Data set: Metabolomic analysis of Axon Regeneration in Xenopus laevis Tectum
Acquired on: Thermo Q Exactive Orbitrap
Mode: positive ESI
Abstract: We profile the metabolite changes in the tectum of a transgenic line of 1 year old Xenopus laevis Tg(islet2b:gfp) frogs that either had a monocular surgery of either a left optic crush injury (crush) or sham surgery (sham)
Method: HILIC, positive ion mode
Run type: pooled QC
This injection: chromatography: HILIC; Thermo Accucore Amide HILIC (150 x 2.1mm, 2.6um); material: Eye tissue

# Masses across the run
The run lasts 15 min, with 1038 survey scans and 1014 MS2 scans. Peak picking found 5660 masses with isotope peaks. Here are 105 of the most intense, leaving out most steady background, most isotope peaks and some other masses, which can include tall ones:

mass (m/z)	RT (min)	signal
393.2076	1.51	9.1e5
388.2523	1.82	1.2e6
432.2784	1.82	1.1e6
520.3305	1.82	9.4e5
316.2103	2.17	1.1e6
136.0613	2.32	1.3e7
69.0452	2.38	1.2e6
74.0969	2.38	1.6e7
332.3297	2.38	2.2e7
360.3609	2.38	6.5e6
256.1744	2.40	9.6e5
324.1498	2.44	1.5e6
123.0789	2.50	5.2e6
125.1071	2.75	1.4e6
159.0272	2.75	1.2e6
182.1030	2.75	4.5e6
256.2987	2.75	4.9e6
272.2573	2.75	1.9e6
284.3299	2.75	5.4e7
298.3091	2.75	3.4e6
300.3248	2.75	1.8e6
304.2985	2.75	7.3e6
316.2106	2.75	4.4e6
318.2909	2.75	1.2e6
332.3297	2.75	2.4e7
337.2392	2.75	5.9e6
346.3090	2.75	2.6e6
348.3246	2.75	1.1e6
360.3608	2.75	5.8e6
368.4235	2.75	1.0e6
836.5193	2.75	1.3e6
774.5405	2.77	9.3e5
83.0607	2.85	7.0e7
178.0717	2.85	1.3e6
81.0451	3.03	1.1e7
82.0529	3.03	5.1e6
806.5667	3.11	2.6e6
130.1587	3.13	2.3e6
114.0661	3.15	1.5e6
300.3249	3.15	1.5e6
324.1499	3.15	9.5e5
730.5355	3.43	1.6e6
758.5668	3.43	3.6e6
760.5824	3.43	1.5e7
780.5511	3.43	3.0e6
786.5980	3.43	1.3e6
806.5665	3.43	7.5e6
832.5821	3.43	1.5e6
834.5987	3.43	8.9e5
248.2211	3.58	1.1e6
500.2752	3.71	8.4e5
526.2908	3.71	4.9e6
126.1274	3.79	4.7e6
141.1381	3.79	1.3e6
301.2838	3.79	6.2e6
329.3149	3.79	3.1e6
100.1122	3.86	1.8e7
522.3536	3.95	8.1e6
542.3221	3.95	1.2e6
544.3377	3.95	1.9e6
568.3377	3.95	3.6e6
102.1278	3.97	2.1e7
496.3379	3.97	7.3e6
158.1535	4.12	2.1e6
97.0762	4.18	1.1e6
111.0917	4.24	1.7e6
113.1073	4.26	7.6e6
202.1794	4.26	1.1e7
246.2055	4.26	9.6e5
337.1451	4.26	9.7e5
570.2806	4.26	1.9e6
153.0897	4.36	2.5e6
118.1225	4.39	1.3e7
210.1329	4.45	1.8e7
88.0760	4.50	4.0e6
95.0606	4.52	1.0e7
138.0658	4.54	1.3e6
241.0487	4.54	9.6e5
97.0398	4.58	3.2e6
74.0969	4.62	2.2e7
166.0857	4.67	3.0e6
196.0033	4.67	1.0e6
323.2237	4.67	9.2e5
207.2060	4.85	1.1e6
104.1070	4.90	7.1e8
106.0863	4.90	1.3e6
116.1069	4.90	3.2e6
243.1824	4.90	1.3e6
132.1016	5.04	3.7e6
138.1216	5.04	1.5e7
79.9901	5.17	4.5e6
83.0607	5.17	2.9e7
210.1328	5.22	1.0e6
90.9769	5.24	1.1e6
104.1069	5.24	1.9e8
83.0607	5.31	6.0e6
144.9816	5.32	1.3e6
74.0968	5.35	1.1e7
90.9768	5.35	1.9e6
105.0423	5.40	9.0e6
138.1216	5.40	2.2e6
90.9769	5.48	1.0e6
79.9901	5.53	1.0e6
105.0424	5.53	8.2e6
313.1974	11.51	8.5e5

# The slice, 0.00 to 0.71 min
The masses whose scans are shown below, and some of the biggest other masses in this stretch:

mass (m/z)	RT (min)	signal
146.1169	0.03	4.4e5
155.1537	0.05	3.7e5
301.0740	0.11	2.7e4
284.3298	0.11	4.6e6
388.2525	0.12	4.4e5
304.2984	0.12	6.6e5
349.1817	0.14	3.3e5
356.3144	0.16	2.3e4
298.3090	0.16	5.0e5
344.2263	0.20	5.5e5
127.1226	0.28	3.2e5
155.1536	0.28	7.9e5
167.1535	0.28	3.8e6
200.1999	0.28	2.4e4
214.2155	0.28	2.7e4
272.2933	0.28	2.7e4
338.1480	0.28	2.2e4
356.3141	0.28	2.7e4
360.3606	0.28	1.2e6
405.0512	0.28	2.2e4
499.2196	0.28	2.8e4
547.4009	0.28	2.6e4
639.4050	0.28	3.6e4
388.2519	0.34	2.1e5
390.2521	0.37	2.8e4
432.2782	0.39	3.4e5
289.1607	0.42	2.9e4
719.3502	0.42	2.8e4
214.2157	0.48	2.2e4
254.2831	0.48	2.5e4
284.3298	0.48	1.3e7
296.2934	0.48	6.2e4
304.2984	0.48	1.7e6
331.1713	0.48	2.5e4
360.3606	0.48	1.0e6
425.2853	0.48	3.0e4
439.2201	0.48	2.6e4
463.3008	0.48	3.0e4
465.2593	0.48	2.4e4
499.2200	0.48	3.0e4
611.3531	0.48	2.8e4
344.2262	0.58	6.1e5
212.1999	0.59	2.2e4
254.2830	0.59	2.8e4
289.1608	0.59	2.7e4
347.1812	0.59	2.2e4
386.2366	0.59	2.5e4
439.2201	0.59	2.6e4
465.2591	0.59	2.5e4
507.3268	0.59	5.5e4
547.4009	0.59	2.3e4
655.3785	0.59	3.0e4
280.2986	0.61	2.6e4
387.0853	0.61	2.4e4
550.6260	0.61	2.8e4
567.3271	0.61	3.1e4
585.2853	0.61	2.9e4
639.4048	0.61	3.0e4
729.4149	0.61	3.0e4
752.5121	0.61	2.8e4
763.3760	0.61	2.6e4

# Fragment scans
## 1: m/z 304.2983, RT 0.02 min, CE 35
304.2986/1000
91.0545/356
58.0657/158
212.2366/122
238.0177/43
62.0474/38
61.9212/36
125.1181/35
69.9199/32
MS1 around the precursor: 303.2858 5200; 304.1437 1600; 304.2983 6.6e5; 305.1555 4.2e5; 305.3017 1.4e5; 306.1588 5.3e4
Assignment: [M]+ of C21H38N: Benzododecinium, CCCCCCCCCCCC[N+](C)(C)Cc1ccccc1, or an isomer much like it. Confidence 0.95.
Peaks: 58.0657 C3H8N+ | 91.0545 C7H7+ | 212.2366 C14H30N+ | 304.2986 precursor

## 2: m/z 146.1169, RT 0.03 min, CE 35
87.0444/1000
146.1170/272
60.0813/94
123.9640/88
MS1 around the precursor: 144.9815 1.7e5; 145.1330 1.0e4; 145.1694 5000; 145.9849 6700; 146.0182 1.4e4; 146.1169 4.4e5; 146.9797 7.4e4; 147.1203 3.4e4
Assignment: Tentatively Acetylcholine, CC(=O)OCC[N+](C)(C)C or a related isomer (C7H16NO2, [M]+). Confidence 0.53.
Ranked candidates for C7H16NO2 [M]+: Acetylcholine, CC(=O)OCC[N+](C)(C)C, p=0.36 | Deoxycarnitine, C[N+](C)(C)CCCC(=O)O, p=0.05 | other, p=0.59
Peaks: 60.0813 C3H10N+ | 87.0444 C4H7O2+ | 146.1170 precursor

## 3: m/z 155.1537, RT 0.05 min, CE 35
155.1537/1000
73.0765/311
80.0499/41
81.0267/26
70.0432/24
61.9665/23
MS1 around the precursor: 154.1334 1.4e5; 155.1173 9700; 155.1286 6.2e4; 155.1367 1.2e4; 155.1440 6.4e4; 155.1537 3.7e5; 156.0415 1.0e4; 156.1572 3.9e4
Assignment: Composition C9H19N2+; not identified further. Confidence 0.94.
Peaks: 73.0765 C3H9N2+ | 80.0499 C5H6N+ | 155.1537 precursor

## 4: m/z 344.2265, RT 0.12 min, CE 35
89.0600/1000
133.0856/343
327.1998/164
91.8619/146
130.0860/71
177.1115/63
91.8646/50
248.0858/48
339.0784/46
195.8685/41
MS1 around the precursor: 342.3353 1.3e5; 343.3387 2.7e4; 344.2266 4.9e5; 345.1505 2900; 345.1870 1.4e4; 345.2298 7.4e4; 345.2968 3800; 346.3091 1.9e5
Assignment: heptaethylene glycol, OCCOCCOCCOCCOCCOCCOCCO; C14H30O8, [M+NH4]+. No standard was run. Confidence 0.92.
Ranked candidates for C14H30O8 [M+NH4]+: heptaethylene glycol, OCCOCCOCCOCCOCCOCCOCCO, p=0.92 | other, p=0.08
Peaks: 89.0600 C4H9O2+ from *CCOCCO | 133.0856 C6H13O3+ from *CCOCCOCCO | 177.1115 C8H17O4+ from *CCOCCOCCOCCO

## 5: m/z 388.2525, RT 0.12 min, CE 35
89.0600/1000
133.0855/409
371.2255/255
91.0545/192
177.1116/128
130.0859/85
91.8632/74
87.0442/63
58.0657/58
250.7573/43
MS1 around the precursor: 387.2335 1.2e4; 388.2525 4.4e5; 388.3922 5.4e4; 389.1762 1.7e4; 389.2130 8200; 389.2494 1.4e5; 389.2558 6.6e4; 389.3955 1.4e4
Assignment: [M+NH4]+ of C16H34O9; probably Octaethylene glycol, OCCOCCOCCOCCOCCOCCOCCOCCO or a near isomer. Confidence 0.88.
Ranked candidates for C16H34O9 [M+NH4]+: Octaethylene glycol, OCCOCCOCCOCCOCCOCCOCCOCCO, p=0.43 | other, p=0.57
Peaks: 87.0442 C4H7O2+ | 89.0600 C4H9O2+ | 91.0545 C7H7+ | 133.0855 C6H13O3+ | 177.1116 C8H17O4+

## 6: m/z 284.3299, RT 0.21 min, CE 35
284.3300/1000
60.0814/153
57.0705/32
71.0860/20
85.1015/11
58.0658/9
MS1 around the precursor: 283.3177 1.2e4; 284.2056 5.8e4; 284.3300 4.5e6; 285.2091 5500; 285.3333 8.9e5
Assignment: Ion C19H42N+, likely [M]+ of C19H42N; structure open. Confidence 1.00.
Ranked candidates for C19H42N [M]+: cetrimonium, CCCCCCCCCCCCCCCC[N+](C)(C)C, p=0.14 | other, p=0.86
Peaks: 57.0705 C4H9+ | 58.0658 C3H8N+ | 60.0814 C3H10N+ | 71.0860 C5H11+ | 85.1015 C6H13+ | 284.3300 precursor

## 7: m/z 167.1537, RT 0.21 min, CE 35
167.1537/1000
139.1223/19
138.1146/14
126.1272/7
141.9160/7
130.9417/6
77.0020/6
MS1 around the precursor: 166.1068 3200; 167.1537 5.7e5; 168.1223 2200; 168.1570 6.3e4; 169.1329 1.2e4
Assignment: Composition C10H19N2+; not identified further. Confidence 0.90.
Peaks: 126.1272 C8H16N+ | 139.1223 C8H15N2+ | 167.1537 precursor

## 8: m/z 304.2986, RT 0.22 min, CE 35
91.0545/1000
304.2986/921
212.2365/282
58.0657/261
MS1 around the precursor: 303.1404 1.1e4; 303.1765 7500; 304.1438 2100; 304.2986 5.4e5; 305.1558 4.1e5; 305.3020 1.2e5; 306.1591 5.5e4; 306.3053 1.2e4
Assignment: [M]+ of C21H38N: Benzododecinium, CCCCCCCCCCCC[N+](C)(C)Cc1ccccc1, or an isomer much like it. Confidence 0.97.
Peaks: 58.0657 C3H8N+ | 91.0545 C7H7+ | 212.2365 C14H30N+ | 304.2986 precursor

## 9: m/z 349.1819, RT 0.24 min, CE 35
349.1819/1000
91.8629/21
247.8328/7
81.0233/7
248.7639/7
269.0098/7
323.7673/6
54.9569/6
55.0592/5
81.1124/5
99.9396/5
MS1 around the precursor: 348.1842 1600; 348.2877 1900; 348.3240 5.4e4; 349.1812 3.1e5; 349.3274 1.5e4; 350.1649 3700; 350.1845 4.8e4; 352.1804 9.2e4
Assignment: Composition C14H30NaO8+; not identified further. This ion alone may not settle the call.

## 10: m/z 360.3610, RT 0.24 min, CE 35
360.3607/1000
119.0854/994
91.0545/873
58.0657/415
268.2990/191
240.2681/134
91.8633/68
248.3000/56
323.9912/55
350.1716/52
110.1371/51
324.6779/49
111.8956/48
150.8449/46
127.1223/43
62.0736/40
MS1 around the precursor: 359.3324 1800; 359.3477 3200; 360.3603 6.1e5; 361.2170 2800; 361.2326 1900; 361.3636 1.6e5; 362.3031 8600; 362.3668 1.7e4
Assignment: Ion C25H46N+, likely [M]+ of C25H46N; structure open. Confidence 0.95. Likely class: Benzene and substituted derivatives.
Ranked candidates for C25H46N [M]+: (4-ethylphenyl)methyl-dimethyl-tetradecylazanium, CCCCCCCCCCCCCC[N+](C)(C)Cc1ccc(CC)cc1, p=0.49 | Cetalkonium, CCCCCCCCCCCCCCCC[N+](C)(C)Cc1ccccc1, p=0.13 | other, p=0.38
Peaks: 58.0657 C3H8N+ | 91.0545 C7H7+ | 119.0854 C9H11+ | 240.2681 C16H34N+ | 268.2990 C18H38N+ | 360.3607 precursor

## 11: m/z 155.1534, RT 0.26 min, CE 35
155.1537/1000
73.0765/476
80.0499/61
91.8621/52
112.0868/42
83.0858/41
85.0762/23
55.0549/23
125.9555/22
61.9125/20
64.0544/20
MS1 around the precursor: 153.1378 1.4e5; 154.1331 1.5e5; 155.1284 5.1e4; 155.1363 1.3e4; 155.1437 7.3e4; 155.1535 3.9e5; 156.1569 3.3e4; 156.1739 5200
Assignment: Best ion formula, uncertain: C9H19N2+. Confidence 0.88.
Peaks: 55.0549 C4H7+ | 73.0765 C3H9N2+ | 80.0499 C5H6N+ | 83.0858 C6H11+ | 85.0762 C4H9N2+ | 155.1537 precursor

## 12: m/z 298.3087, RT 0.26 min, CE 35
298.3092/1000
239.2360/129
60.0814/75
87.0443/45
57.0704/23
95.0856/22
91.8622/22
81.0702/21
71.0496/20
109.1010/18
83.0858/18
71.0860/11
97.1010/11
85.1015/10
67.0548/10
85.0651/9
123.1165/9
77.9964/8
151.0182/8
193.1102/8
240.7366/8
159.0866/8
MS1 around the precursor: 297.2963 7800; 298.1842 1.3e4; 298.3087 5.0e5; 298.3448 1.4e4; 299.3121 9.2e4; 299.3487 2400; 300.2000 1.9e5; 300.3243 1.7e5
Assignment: Ion C19H40NO+, likely [M]+ of C19H40NO; structure open. Confidence 0.74.
Ranked candidates for C19H40NO [M]+: CCCCCCCCCCCCC(=O)CCC[N+](C)(C)C (in silico), p=0.15 | trimethyl(5-oxohexadecyl)azanium, CCCCCCCCCCCC(=O)CCCC[N+](C)(C)C, p=0.05 | other, p=0.80
Peaks: 57.0704 C4H9+ | 60.0814 C3H10N+ | 67.0548 C5H7+ | 71.0496 C4H7O+ | 71.0860 C5H11+ | 81.0702 C6H9+ | 83.0858 C6H11+ | 85.0651 C5H9O+ | 85.1015 C6H13+ | 95.0856 C7H11+ | 97.1010 C7H13+ | 109.1010 C8H13+ | 123.1165 C9H15+ | 239.2360 C16H31O+ | 298.3092 precursor

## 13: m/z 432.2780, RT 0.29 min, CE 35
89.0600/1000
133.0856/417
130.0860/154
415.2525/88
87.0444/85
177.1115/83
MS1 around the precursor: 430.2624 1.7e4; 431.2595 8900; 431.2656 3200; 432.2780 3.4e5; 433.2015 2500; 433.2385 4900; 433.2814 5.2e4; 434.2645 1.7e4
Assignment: [M+NH4]+ of C18H38O10: Nonaethylene glycol, OCCOCCOCCOCCOCCOCCOCCOCCOCCO, or an isomer much like it. Confidence 0.93.
Ranked candidates for C18H38O10 [M+NH4]+: Nonaethylene glycol, OCCOCCOCCOCCOCCOCCOCCOCCOCCO, p=0.43 | other, p=0.57
Peaks: 87.0444 C4H7O2+ | 89.0600 C4H9O2+ | 133.0856 C6H13O3+ | 177.1115 C8H17O4+ | 415.2525 C18H39O10+

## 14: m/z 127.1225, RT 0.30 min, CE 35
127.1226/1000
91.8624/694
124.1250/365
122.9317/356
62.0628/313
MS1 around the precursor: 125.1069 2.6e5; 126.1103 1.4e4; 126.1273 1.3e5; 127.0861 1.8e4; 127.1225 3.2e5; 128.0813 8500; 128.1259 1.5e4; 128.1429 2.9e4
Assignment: Best ion formula, uncertain: C7H15N2+. Some main peaks are unassigned, so the spectrum may be mixed.

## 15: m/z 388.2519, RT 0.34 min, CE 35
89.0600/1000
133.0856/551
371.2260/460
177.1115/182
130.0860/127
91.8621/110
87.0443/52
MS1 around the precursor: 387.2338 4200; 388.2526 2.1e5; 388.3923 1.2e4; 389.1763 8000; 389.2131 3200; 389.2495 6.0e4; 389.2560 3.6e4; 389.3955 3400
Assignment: [M+NH4]+ of C16H34O9: Octaethylene glycol, OCCOCCOCCOCCOCCOCCOCCOCCO, or an isomer much like it. Confidence 0.92.
Ranked candidates for C16H34O9 [M+NH4]+: Octaethylene glycol, OCCOCCOCCOCCOCCOCCOCCOCCO, p=0.45 | other, p=0.55
Peaks: 87.0443 C4H7O2+ | 89.0600 C4H9O2+ | 133.0856 C6H13O3+ | 177.1115 C8H17O4+

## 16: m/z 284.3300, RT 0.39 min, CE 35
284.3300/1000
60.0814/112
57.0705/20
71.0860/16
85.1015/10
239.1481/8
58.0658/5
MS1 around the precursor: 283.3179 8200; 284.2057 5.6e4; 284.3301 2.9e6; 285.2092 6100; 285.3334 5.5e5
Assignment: Ion C19H42N+, likely [M]+ of C19H42N; structure open. Confidence 1.00.
Ranked candidates for C19H42N [M]+: cetrimonium, CCCCCCCCCCCCCCCC[N+](C)(C)C, p=0.14 | other, p=0.86
Peaks: 57.0705 C4H9+ | 58.0658 C3H8N+ | 60.0814 C3H10N+ | 71.0860 C5H11+ | 85.1015 C6H13+ | 284.3300 precursor

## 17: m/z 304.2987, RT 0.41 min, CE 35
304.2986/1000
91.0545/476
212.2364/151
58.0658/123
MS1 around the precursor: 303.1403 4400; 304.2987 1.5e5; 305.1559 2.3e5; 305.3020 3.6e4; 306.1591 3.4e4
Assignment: [M]+ of C21H38N: Benzododecinium, CCCCCCCCCCCC[N+](C)(C)Cc1ccccc1, or an isomer much like it. Confidence 0.97.
Peaks: 58.0658 C3H8N+ | 91.0545 C7H7+ | 212.2364 C14H30N+ | 304.2986 precursor

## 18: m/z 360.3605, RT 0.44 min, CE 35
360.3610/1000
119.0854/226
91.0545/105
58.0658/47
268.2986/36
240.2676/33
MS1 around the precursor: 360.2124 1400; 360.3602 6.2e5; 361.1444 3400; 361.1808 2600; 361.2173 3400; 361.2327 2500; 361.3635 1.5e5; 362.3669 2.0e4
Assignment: Ion C25H46N+, likely [M]+ of C25H46N; structure open. Confidence 0.94.
Ranked candidates for C25H46N [M]+: (4-ethylphenyl)methyl-dimethyl-tetradecylazanium, CCCCCCCCCCCCCC[N+](C)(C)Cc1ccc(CC)cc1, p=0.49 | Cetalkonium, CCCCCCCCCCCCCCCC[N+](C)(C)Cc1ccccc1, p=0.13 | other, p=0.38
Peaks: 58.0658 C3H8N+ | 91.0545 C7H7+ | 119.0854 C9H11+ | 240.2676 C16H34N+ | 360.3610 precursor

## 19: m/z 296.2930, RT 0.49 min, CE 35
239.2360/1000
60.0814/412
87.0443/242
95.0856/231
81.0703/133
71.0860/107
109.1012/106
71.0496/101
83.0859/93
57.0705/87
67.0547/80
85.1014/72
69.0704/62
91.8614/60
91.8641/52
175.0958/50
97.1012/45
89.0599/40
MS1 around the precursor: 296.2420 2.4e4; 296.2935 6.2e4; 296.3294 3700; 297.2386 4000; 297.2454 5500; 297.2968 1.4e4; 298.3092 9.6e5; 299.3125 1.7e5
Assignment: By mass alone: 109.1012 C8H13+, 95.0856 C7H11+, 87.0443 C4H7O2+, 85.1014 C6H13+, 83.0859 C6H11+, 81.0703 C6H9+. Formula: undetermined. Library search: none.

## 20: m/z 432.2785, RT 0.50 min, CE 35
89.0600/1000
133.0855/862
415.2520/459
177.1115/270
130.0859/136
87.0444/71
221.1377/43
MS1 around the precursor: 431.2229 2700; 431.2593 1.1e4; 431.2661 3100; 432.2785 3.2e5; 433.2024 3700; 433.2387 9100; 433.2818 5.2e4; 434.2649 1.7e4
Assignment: [M+NH4]+ of C18H38O10: Nonaethylene glycol, OCCOCCOCCOCCOCCOCCOCCOCCOCCO, or an isomer much like it. Confidence 0.93.
Ranked candidates for C18H38O10 [M+NH4]+: Nonaethylene glycol, OCCOCCOCCOCCOCCOCCOCCOCCOCCO, p=0.44 | other, p=0.56
Peaks: 87.0444 C4H7O2+ | 89.0600 C4H9O2+ | 133.0855 C6H13O3+ | 177.1115 C8H17O4+ | 221.1377 C10H21O5+

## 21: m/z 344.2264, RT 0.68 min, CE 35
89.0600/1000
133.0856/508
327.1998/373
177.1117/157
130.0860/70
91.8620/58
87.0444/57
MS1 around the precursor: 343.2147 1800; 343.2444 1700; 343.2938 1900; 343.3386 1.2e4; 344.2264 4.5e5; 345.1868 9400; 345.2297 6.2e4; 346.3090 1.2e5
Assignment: heptaethylene glycol, OCCOCCOCCOCCOCCOCCOCCO; C14H30O8, [M+NH4]+. No standard was run. Confidence 0.94.
Ranked candidates for C14H30O8 [M+NH4]+: heptaethylene glycol, OCCOCCOCCOCCOCCOCCOCCO, p=0.94 | other, p=0.06
Peaks: 87.0444 C4H7O2+ | 89.0600 C4H9O2+ from *CCOCCO | 133.0856 C6H13O3+ from *CCOCCOCCO | 177.1117 C8H17O4+ from *CCOCCOCCOCCO

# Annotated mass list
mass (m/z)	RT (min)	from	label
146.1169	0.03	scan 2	tentatively Acetylcholine or an isomer, C7H16NO2 [M]+
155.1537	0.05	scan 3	C9H19N2+
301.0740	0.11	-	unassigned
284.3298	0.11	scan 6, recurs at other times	probably C19H42N [M]+ (perhaps background, or a peak's tail)
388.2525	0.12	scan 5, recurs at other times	likely Octaethylene glycol or an isomer, C16H34O9 [M+NH4]+, usually a lab contaminant (perhaps background, or a peak's tail)
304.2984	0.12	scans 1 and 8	Benzododecinium or an isomer, C21H38N [M]+, usually a lab contaminant
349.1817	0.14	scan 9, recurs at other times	probably C14H30NaO8+ (perhaps background, or a peak's tail)
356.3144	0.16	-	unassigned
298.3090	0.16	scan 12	probably C19H40NO [M]+
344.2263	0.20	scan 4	heptaethylene glycol, C14H30O8 [M+NH4]+, usually a lab contaminant
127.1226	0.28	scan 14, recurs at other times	tentatively C7H15N2+ (the spectrum may be mixed) (perhaps background, or a peak's tail)
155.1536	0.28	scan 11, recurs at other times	tentatively C9H19N2+ (perhaps background, or a peak's tail)
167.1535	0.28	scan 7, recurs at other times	C10H19N2+ (perhaps background, or a peak's tail)
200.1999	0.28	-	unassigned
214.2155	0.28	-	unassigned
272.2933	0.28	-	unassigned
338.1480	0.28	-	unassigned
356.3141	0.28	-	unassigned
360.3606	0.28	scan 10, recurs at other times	probably C25H46N [M]+ (perhaps background, or a peak's tail)
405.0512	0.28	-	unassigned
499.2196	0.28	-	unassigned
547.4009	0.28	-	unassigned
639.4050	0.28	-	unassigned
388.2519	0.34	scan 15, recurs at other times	Octaethylene glycol or an isomer, C16H34O9 [M+NH4]+, usually a lab contaminant (perhaps background, or a peak's tail)
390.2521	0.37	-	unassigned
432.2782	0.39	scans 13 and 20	Nonaethylene glycol or an isomer, C18H38O10 [M+NH4]+, usually a lab contaminant
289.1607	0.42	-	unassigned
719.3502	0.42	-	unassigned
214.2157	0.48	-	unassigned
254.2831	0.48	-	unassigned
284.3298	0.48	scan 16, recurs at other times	probably C19H42N [M]+ (perhaps background, or a peak's tail)
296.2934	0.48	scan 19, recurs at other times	unassigned (perhaps background, or a peak's tail)
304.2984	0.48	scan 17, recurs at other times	Benzododecinium or an isomer, C21H38N [M]+, usually a lab contaminant (perhaps background, or a peak's tail)
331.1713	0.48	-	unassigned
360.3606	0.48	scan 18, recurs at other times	probably C25H46N [M]+ (perhaps background, or a peak's tail)
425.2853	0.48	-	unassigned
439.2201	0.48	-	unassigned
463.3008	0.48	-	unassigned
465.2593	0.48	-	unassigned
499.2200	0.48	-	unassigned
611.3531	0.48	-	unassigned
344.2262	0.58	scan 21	heptaethylene glycol, C14H30O8 [M+NH4]+, usually a lab contaminant
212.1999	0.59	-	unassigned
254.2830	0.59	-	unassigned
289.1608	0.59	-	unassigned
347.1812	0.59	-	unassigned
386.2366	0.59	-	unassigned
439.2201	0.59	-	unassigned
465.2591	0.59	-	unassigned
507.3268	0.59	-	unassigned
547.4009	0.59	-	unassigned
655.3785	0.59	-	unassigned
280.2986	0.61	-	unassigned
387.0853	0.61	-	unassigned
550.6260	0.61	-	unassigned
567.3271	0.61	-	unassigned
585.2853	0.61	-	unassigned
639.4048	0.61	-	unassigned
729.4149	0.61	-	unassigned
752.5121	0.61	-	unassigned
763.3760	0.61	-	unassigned